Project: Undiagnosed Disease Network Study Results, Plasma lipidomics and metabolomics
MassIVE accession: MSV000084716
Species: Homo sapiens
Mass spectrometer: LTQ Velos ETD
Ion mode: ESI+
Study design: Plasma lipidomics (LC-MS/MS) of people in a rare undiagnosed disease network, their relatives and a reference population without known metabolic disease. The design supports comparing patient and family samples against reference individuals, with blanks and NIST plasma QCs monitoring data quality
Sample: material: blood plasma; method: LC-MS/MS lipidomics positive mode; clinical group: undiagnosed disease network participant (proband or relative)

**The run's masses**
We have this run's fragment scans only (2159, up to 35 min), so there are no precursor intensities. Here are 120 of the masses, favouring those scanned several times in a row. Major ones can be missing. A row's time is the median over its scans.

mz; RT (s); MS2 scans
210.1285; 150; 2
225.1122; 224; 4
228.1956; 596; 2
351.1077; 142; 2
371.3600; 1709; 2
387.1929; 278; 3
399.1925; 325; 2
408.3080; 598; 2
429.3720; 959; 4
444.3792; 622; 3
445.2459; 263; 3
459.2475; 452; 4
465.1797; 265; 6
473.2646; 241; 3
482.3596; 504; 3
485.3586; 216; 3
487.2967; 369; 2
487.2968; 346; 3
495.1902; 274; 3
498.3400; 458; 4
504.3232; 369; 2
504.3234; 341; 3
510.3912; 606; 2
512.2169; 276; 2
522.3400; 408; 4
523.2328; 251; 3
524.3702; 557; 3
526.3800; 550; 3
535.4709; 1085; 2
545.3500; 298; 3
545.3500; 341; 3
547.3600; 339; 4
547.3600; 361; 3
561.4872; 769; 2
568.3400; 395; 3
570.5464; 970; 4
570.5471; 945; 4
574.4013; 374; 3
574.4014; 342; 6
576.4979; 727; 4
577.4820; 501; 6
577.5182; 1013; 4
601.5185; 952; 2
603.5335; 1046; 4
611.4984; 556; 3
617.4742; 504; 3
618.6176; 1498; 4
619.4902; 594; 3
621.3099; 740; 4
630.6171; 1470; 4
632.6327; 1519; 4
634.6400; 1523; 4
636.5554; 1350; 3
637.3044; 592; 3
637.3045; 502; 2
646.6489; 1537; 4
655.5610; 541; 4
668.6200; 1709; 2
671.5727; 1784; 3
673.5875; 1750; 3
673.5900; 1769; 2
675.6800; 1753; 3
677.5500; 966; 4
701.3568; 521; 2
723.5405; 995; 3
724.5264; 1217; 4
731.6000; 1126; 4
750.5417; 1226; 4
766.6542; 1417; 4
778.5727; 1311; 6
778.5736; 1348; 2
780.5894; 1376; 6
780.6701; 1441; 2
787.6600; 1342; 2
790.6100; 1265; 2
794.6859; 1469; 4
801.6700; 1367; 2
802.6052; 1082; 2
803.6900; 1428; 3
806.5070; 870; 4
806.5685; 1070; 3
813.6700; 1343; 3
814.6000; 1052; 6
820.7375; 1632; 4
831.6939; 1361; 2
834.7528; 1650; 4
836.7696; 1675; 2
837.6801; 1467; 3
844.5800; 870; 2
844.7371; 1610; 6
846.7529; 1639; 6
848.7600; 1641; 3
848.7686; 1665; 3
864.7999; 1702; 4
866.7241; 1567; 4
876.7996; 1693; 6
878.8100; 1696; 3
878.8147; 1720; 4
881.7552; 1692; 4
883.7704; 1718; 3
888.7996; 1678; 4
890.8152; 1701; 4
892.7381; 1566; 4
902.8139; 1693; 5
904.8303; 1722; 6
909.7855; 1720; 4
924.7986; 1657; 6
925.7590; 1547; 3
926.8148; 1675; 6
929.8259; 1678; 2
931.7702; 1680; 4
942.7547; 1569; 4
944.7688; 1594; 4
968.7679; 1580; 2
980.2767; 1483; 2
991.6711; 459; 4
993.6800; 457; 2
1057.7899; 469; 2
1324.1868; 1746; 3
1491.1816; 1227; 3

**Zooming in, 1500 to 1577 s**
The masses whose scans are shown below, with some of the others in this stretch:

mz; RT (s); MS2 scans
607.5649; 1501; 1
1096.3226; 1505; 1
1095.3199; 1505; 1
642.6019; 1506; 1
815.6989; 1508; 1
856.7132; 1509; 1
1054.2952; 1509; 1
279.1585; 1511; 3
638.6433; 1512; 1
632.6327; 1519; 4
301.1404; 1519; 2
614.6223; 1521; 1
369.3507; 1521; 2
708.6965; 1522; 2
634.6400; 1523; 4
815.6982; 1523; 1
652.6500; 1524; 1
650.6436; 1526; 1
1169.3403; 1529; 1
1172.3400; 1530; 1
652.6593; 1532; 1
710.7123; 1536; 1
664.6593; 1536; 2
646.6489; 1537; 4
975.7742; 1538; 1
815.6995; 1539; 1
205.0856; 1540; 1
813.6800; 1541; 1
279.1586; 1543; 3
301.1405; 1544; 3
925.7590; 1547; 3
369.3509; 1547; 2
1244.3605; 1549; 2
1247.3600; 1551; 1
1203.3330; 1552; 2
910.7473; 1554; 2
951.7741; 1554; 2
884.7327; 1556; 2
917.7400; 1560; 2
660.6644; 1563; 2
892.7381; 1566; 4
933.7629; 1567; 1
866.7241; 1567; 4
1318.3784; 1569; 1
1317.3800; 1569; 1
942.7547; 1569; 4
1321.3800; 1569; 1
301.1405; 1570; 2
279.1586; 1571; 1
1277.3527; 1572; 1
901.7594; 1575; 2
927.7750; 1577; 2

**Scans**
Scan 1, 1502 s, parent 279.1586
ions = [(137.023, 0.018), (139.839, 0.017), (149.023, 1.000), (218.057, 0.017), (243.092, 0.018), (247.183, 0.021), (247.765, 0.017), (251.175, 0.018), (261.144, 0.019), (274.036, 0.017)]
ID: Ion C16H23O4+, likely [M+H]+ of C16H22O4; structure open. Likely class: Benzene and substituted derivatives.
Possible structures for C16H22O4 [M+H]+ (probability): Diisobutyl phthalate, CC(C)COC(=O)c1ccccc1C(=O)OCC(C)C, p=0.09; Dibutyl phthalate, CCCCOC(=O)c1ccccc1C(=O)OCCCC, p=0.07; Octyl hydrogen phthalate, CCCCCCCCOC(=O)c1ccccc1C(=O)O, p=0.06; none of these, p=0.78
Annotated peaks: 149.023 C8H5O3+ (loss of C8H18O)

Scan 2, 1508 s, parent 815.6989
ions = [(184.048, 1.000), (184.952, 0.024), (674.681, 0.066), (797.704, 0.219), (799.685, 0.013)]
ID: The ion is C47H96N2O6P+.

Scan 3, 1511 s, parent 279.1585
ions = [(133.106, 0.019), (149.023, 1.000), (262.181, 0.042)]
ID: Ion C16H23O4+, likely [M+H]+ of C16H22O4; structure open. Likely class: Benzene and substituted derivatives.
Possible structures for C16H22O4 [M+H]+ (probability): Dibutyl phthalate, CCCCOC(=O)c1ccccc1C(=O)OCCCC, p=0.27; Diisobutyl phthalate, CC(C)COC(=O)c1ccccc1C(=O)OCC(C)C, p=0.07; Octyl hydrogen phthalate, CCCCCCCCOC(=O)c1ccccc1C(=O)O, p=0.06; none of these, p=0.60
Annotated peaks: 149.023 C8H5O3+ (loss of C8H18O)

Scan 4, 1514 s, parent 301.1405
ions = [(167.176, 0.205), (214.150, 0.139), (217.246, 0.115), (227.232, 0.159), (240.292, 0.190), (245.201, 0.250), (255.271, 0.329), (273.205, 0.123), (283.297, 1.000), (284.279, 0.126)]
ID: Best ion formula, uncertain: C16H22NaO4+. A better scan would help confirm this.

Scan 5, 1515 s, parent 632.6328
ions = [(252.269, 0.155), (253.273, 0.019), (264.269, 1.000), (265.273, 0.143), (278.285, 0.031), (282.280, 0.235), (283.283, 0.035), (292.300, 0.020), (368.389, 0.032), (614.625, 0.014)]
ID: Level 3: Cer 18:1;O2/24:0 | C42H83NO3 | [M+H-H2O]+.
Annotated peaks: 282.280 C18H36NO+; 264.269 C18H34N+; 252.269 C17H34N+

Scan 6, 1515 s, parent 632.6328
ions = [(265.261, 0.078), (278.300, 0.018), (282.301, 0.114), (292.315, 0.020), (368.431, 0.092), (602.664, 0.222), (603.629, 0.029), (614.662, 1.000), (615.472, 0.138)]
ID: Reads as inorganic or metal-containing ion.

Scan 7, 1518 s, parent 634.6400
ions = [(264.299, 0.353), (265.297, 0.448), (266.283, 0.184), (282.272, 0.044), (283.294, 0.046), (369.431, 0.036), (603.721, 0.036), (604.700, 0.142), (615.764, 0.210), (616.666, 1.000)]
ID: Best ion formula, uncertain: C42H82NO2+. What was isolated is the M+2 isotope of that ion.

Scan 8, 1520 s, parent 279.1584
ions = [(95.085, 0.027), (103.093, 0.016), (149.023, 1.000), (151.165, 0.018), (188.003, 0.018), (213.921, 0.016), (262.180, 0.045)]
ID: Ion C16H23O4+, likely [M+H]+ of C16H22O4; structure open. Likely class: Benzene and substituted derivatives.
Annotated peaks: 149.023 C8H5O3+ (loss of C8H18O)

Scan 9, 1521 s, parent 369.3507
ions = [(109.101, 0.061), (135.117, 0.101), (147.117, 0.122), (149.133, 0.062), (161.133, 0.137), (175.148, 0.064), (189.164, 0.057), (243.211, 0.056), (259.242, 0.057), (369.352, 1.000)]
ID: The ion is C27H45+. Likely class: Steroids and steroid derivatives.
Annotated peaks: 369.352 precursor; 259.242 C19H31+ (loss of C8H14); 243.211 C18H27+ (loss of C9H18); 189.164 C14H21+ (loss of C13H24); 175.148 C13H19+ (loss of C14H26); 161.133 C12H17+; 149.133 C11H17+; 147.117 C11H15+; 135.117 C10H15+; 109.101 C8H13+

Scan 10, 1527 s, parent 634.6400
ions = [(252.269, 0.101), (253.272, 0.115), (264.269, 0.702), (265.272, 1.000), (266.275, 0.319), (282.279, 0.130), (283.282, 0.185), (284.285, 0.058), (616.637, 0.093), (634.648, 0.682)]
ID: Best ion formula, uncertain: C42H82NO2+. What was isolated is the M+2 isotope of that ion.

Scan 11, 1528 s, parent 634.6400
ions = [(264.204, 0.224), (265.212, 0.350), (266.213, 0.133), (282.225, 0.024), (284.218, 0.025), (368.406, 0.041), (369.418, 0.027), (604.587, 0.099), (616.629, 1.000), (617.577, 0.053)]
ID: Best ion formula, uncertain: C42H82NO2+. What was isolated is the M+2 isotope of that ion.

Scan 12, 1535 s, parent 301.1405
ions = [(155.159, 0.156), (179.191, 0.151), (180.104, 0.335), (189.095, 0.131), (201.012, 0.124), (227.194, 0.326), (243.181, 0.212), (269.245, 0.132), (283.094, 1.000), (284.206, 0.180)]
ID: Best ion formula, uncertain: C16H22NaO4+. A better scan would help confirm this.

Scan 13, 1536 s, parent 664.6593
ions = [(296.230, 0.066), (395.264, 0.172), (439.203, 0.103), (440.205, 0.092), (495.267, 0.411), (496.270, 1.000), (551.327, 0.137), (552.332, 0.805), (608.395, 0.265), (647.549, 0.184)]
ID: Best ion formula, uncertain: C43H86NO3+. Some main peaks are unassigned, so the spectrum may be mixed.

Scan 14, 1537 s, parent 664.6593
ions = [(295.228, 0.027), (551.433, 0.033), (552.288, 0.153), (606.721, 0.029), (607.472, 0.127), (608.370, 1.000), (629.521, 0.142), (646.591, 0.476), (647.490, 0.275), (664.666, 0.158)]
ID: Best ion formula, uncertain: C43H86NO3+. A better scan would help confirm this. Some main peaks are unassigned, so the spectrum may be mixed.

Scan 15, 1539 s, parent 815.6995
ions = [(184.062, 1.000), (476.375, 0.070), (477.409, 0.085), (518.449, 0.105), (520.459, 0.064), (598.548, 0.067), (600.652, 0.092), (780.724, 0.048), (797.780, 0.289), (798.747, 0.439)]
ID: Best ion formula, uncertain: C47H96N2O6P+.

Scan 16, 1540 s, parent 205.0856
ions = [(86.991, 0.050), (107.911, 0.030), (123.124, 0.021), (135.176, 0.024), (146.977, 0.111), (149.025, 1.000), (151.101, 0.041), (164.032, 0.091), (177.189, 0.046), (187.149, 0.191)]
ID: Best ion formula, uncertain: C12H13O3+. Some main peaks are unassigned, so the spectrum may be mixed.

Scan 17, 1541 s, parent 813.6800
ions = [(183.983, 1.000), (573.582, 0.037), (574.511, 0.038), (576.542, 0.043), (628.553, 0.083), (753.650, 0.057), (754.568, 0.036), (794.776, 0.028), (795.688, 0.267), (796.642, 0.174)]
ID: Best ion formula, uncertain: C51H90NO6+. What was isolated is the M+1 isotope of that ion.

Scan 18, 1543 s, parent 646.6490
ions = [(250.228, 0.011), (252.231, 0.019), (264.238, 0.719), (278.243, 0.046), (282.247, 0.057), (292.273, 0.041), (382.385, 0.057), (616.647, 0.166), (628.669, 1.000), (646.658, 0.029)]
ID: Best ion formula, uncertain: C43H84NO2+. A better scan would help confirm this. Some main peaks are unassigned, so the spectrum may be mixed.

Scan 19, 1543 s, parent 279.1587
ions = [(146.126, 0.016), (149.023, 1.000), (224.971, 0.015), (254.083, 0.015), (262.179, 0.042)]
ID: Ion C16H23O4+, likely [M+H]+ of C16H22O4; structure open. Likely class: Benzene and substituted derivatives.
Possible structures for C16H22O4 [M+H]+ (probability): Dibutyl phthalate, CCCCOC(=O)c1ccccc1C(=O)OCCCC, p=0.31; Diisobutyl phthalate, CC(C)COC(=O)c1ccccc1C(=O)OCC(C)C, p=0.09; Octyl hydrogen phthalate, CCCCCCCCOC(=O)c1ccccc1C(=O)O, p=0.07; none of these, p=0.53
Annotated peaks: 149.023 C8H5O3+ (loss of C8H18O)

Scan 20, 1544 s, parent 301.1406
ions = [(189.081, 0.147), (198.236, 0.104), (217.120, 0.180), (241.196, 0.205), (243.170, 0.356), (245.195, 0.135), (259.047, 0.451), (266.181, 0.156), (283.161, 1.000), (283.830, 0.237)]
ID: The ion is C16H22NaO4+. Another ion of the same compound would help confirm this.

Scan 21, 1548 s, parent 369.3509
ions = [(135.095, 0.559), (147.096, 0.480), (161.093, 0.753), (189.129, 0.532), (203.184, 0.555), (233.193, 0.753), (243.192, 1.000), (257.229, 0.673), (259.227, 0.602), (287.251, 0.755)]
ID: Best ion formula, uncertain: C27H45+. A better scan would help confirm this. Some main peaks are unassigned, so the spectrum may be mixed.

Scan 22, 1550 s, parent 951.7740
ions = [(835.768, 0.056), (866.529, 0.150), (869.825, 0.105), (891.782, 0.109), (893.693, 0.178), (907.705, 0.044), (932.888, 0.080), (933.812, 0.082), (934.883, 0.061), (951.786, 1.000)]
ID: Best ion formula, uncertain: C59H103N2O7+. Another ion of the same compound would help confirm this.

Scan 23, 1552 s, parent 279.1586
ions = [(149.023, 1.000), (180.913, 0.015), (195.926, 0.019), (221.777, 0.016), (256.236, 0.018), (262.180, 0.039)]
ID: Ion C16H23O4+, likely [M+H]+ of C16H22O4; structure open.
Possible structures for C16H22O4 [M+H]+ (probability): Dibutyl phthalate, CCCCOC(=O)c1ccccc1C(=O)OCCCC, p=0.29; Diisobutyl phthalate, CC(C)COC(=O)c1ccccc1C(=O)OCC(C)C, p=0.08; Octyl hydrogen phthalate, CCCCCCCCOC(=O)c1ccccc1C(=O)O, p=0.06; none of these, p=0.57
Annotated peaks: 149.023 C8H5O3+ (loss of C8H18O)

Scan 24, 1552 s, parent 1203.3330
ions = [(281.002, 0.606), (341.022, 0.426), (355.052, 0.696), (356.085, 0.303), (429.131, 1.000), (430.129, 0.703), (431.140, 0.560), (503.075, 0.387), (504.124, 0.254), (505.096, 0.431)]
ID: Reads as siloxane background ion. A better scan would help confirm this.

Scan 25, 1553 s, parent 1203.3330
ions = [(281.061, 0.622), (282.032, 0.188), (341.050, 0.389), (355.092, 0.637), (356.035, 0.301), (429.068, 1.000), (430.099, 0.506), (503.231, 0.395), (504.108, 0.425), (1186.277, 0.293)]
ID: Reads as siloxane background ion. A better scan would help confirm this.

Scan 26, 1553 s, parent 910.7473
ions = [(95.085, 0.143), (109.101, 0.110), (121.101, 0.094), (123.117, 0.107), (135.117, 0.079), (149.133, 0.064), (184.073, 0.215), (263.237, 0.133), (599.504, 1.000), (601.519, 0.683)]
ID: Best ion formula, uncertain: C57H100NO7+.
Annotated peaks: 601.519 C39H69O4+; 599.504 C39H67O4+; 263.237 C18H31O+; 149.133 C11H17+; 135.117 C10H15+; 123.117 C9H15+; 121.101 C9H13+; 109.101 C8H13+; 95.085 C7H11+

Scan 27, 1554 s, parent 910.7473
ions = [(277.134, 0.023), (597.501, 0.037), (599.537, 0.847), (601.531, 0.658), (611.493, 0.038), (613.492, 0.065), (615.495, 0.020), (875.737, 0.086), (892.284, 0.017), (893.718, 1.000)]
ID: Best ion formula, uncertain: C57H100NO7+. A better scan would help confirm this.

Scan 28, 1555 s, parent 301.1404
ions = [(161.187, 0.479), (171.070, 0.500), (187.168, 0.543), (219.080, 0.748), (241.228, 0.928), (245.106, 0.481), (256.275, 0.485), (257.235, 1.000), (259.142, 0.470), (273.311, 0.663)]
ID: Best ion formula, uncertain: C16H22NaO4+. A better scan would help confirm this.

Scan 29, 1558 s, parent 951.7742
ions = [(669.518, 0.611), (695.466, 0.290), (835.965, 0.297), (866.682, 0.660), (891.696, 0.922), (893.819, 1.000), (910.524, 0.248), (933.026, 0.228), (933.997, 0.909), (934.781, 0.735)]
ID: Best ion formula, uncertain: C59H103N2O7+. Another ion of the same compound would help confirm this.

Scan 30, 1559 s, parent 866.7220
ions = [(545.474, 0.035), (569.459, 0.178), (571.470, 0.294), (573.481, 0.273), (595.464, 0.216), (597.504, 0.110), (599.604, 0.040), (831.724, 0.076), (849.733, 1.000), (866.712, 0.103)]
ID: The ion is C55H96NO6+. Some main peaks are unassigned, so the spectrum may be mixed.

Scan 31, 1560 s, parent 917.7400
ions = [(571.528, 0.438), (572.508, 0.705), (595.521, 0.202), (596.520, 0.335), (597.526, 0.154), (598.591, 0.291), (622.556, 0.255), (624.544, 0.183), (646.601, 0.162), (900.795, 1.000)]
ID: Best ion formula, uncertain: C59H98NO6+. What was isolated is the M+1 isotope of that ion.

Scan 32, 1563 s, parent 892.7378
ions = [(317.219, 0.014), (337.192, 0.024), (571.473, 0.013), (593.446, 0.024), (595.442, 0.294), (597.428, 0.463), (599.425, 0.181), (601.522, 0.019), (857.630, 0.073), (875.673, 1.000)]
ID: Best ion formula, uncertain: C57H98NO6+. A better scan would help confirm this. Some main peaks are unassigned, so the spectrum may be mixed.

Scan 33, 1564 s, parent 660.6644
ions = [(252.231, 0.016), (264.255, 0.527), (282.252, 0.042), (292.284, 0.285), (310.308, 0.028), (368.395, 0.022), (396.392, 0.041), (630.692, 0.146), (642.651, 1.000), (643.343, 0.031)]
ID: The ion is C44H86NO2+. A better scan would help confirm this.

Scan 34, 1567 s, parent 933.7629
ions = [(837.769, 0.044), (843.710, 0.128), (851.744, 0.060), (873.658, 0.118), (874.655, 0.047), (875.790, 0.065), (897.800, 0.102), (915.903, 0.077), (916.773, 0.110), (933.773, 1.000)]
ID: Best ion formula, uncertain: C59H101N2O6+. Another ion of the same compound would help confirm this.

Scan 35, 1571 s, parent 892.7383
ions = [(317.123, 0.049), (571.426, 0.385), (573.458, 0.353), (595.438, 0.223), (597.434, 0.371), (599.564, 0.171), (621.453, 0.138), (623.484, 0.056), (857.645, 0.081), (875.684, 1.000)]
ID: Best ion formula, uncertain: C57H98NO6+.

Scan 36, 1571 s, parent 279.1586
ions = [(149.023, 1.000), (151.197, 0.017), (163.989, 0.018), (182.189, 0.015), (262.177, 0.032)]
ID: Ion C16H23O4+, likely [M+H]+ of C16H22O4; structure open. Likely class: Benzene and substituted derivatives.
Possible structures for C16H22O4 [M+H]+ (probability): Dibutyl phthalate, CCCCOC(=O)c1ccccc1C(=O)OCCCC, p=0.27; Diisobutyl phthalate, CC(C)COC(=O)c1ccccc1C(=O)OCC(C)C, p=0.08; Octyl hydrogen phthalate, CCCCCCCCOC(=O)c1ccccc1C(=O)O, p=0.07; none of these, p=0.58
Annotated peaks: 149.023 C8H5O3+ (loss of C8H18O)

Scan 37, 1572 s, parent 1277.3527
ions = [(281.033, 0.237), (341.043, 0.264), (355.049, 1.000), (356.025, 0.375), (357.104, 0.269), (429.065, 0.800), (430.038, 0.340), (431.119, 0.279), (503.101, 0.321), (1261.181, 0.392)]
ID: Reads as siloxane background ion. A better scan would help confirm this.

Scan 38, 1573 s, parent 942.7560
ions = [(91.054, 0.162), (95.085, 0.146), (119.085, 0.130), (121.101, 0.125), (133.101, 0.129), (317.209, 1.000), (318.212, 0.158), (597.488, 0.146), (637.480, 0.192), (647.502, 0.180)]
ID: The ion is C61H100NO6+. Likely class: Glycerolipids.
Annotated peaks: 647.502 C43H67O4+; 637.480 C41H65O5+; 597.488 C39H65O4+; 133.101 C10H13+; 121.101 C9H13+; 119.085 C9H11+; 95.085 C7H11+; 91.054 C7H7+

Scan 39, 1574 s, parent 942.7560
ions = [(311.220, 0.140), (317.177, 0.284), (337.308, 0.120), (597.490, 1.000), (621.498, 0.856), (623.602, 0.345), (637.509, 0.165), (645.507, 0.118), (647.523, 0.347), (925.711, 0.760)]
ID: Best ion formula, uncertain: C61H100NO6+. A better scan would help confirm this.
Annotated peaks: 647.523 C40H71O6+; 645.507 C40H69O6+; 623.602 C43H77NO+•; 621.498 C37H67NO6+•; 317.177 C22H23NO+•

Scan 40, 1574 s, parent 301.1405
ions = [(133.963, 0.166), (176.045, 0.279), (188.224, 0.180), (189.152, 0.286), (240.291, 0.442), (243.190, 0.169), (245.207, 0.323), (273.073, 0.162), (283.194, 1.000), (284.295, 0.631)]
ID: Best ion formula, uncertain: C16H22NaO4+. A better scan would help confirm this.

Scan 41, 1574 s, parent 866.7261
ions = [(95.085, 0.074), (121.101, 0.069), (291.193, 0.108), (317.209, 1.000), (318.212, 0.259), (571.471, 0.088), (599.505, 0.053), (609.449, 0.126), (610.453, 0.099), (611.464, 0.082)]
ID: Best ion formula, uncertain: C55H96NO6+.

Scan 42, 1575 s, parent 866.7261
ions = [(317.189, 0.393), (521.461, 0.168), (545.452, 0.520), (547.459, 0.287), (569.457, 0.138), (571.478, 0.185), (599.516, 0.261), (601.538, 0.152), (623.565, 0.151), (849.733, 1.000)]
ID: The ion is C55H96NO6+. A better scan would help confirm this.

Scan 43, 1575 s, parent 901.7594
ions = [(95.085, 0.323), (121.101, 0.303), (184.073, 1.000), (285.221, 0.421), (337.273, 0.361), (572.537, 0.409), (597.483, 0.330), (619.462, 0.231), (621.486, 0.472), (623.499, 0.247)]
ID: Fragments with one fitting formula: 121.101 C9H13+, 95.085 C7H11+.

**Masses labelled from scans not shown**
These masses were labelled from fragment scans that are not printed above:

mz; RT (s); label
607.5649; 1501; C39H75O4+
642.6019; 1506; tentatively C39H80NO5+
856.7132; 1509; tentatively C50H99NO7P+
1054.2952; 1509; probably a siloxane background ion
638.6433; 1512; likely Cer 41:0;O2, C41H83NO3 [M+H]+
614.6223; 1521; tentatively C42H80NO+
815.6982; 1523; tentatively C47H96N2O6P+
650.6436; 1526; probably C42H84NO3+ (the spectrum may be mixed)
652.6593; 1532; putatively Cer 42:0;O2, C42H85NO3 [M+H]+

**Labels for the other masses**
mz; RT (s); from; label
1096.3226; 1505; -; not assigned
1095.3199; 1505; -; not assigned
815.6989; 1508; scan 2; probably C47H96N2O6P+
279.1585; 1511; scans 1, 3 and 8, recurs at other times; probably C16H22O4 [M+H]+ (perhaps background, or a peak's tail)
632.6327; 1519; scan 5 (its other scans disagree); Cer 18:1;O2/24:0, C42H83NO3 [M+H-H2O]+
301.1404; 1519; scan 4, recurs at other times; tentatively C16H22NaO4+ (perhaps background, or a peak's tail)
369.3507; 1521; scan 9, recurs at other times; C27H45+ (perhaps background, or a peak's tail)
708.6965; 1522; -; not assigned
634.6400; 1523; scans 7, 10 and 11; perhaps an isotope peak of C42H82NO2+
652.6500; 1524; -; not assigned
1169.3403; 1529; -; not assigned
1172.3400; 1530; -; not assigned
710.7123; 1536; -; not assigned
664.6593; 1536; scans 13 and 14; tentatively C43H86NO3+ (the spectrum may be mixed)
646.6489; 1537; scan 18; tentatively C43H84NO2+ (the spectrum may be mixed)
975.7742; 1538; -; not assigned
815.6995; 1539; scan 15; tentatively C47H96N2O6P+
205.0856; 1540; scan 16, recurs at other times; tentatively C12H13O3+ (the spectrum may be mixed) (perhaps background, or a peak's tail)
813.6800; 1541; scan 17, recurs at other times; perhaps an isotope peak of C51H90NO6+ (perhaps background, or a peak's tail)
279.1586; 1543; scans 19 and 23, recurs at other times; probably C16H22O4 [M+H]+ (perhaps background, or a peak's tail)
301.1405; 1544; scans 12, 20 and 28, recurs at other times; tentatively C16H22NaO4+ (perhaps background, or a peak's tail)
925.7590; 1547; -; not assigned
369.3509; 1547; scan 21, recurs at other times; tentatively C27H45+ (the spectrum may be mixed) (perhaps background, or a peak's tail)
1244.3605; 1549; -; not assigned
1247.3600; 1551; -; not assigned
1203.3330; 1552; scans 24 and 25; probably a siloxane background ion
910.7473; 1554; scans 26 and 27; tentatively C57H100NO7+
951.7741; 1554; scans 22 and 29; tentatively C59H103N2O7+
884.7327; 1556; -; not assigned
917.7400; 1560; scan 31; perhaps an isotope peak of C59H98NO6+
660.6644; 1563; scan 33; probably C44H86NO2+
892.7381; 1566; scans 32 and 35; tentatively C57H98NO6+ (the spectrum may be mixed)
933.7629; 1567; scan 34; tentatively C59H101N2O6+
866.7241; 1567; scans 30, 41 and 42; probably C55H96NO6+ (the spectrum may be mixed)
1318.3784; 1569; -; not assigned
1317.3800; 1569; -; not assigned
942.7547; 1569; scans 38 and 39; C61H100NO6+
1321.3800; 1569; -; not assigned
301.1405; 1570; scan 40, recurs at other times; tentatively C16H22NaO4+ (perhaps background, or a peak's tail)
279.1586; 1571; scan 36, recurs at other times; probably C16H22O4 [M+H]+ (perhaps background, or a peak's tail)
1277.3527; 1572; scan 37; probably a siloxane background ion
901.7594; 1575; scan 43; not assigned
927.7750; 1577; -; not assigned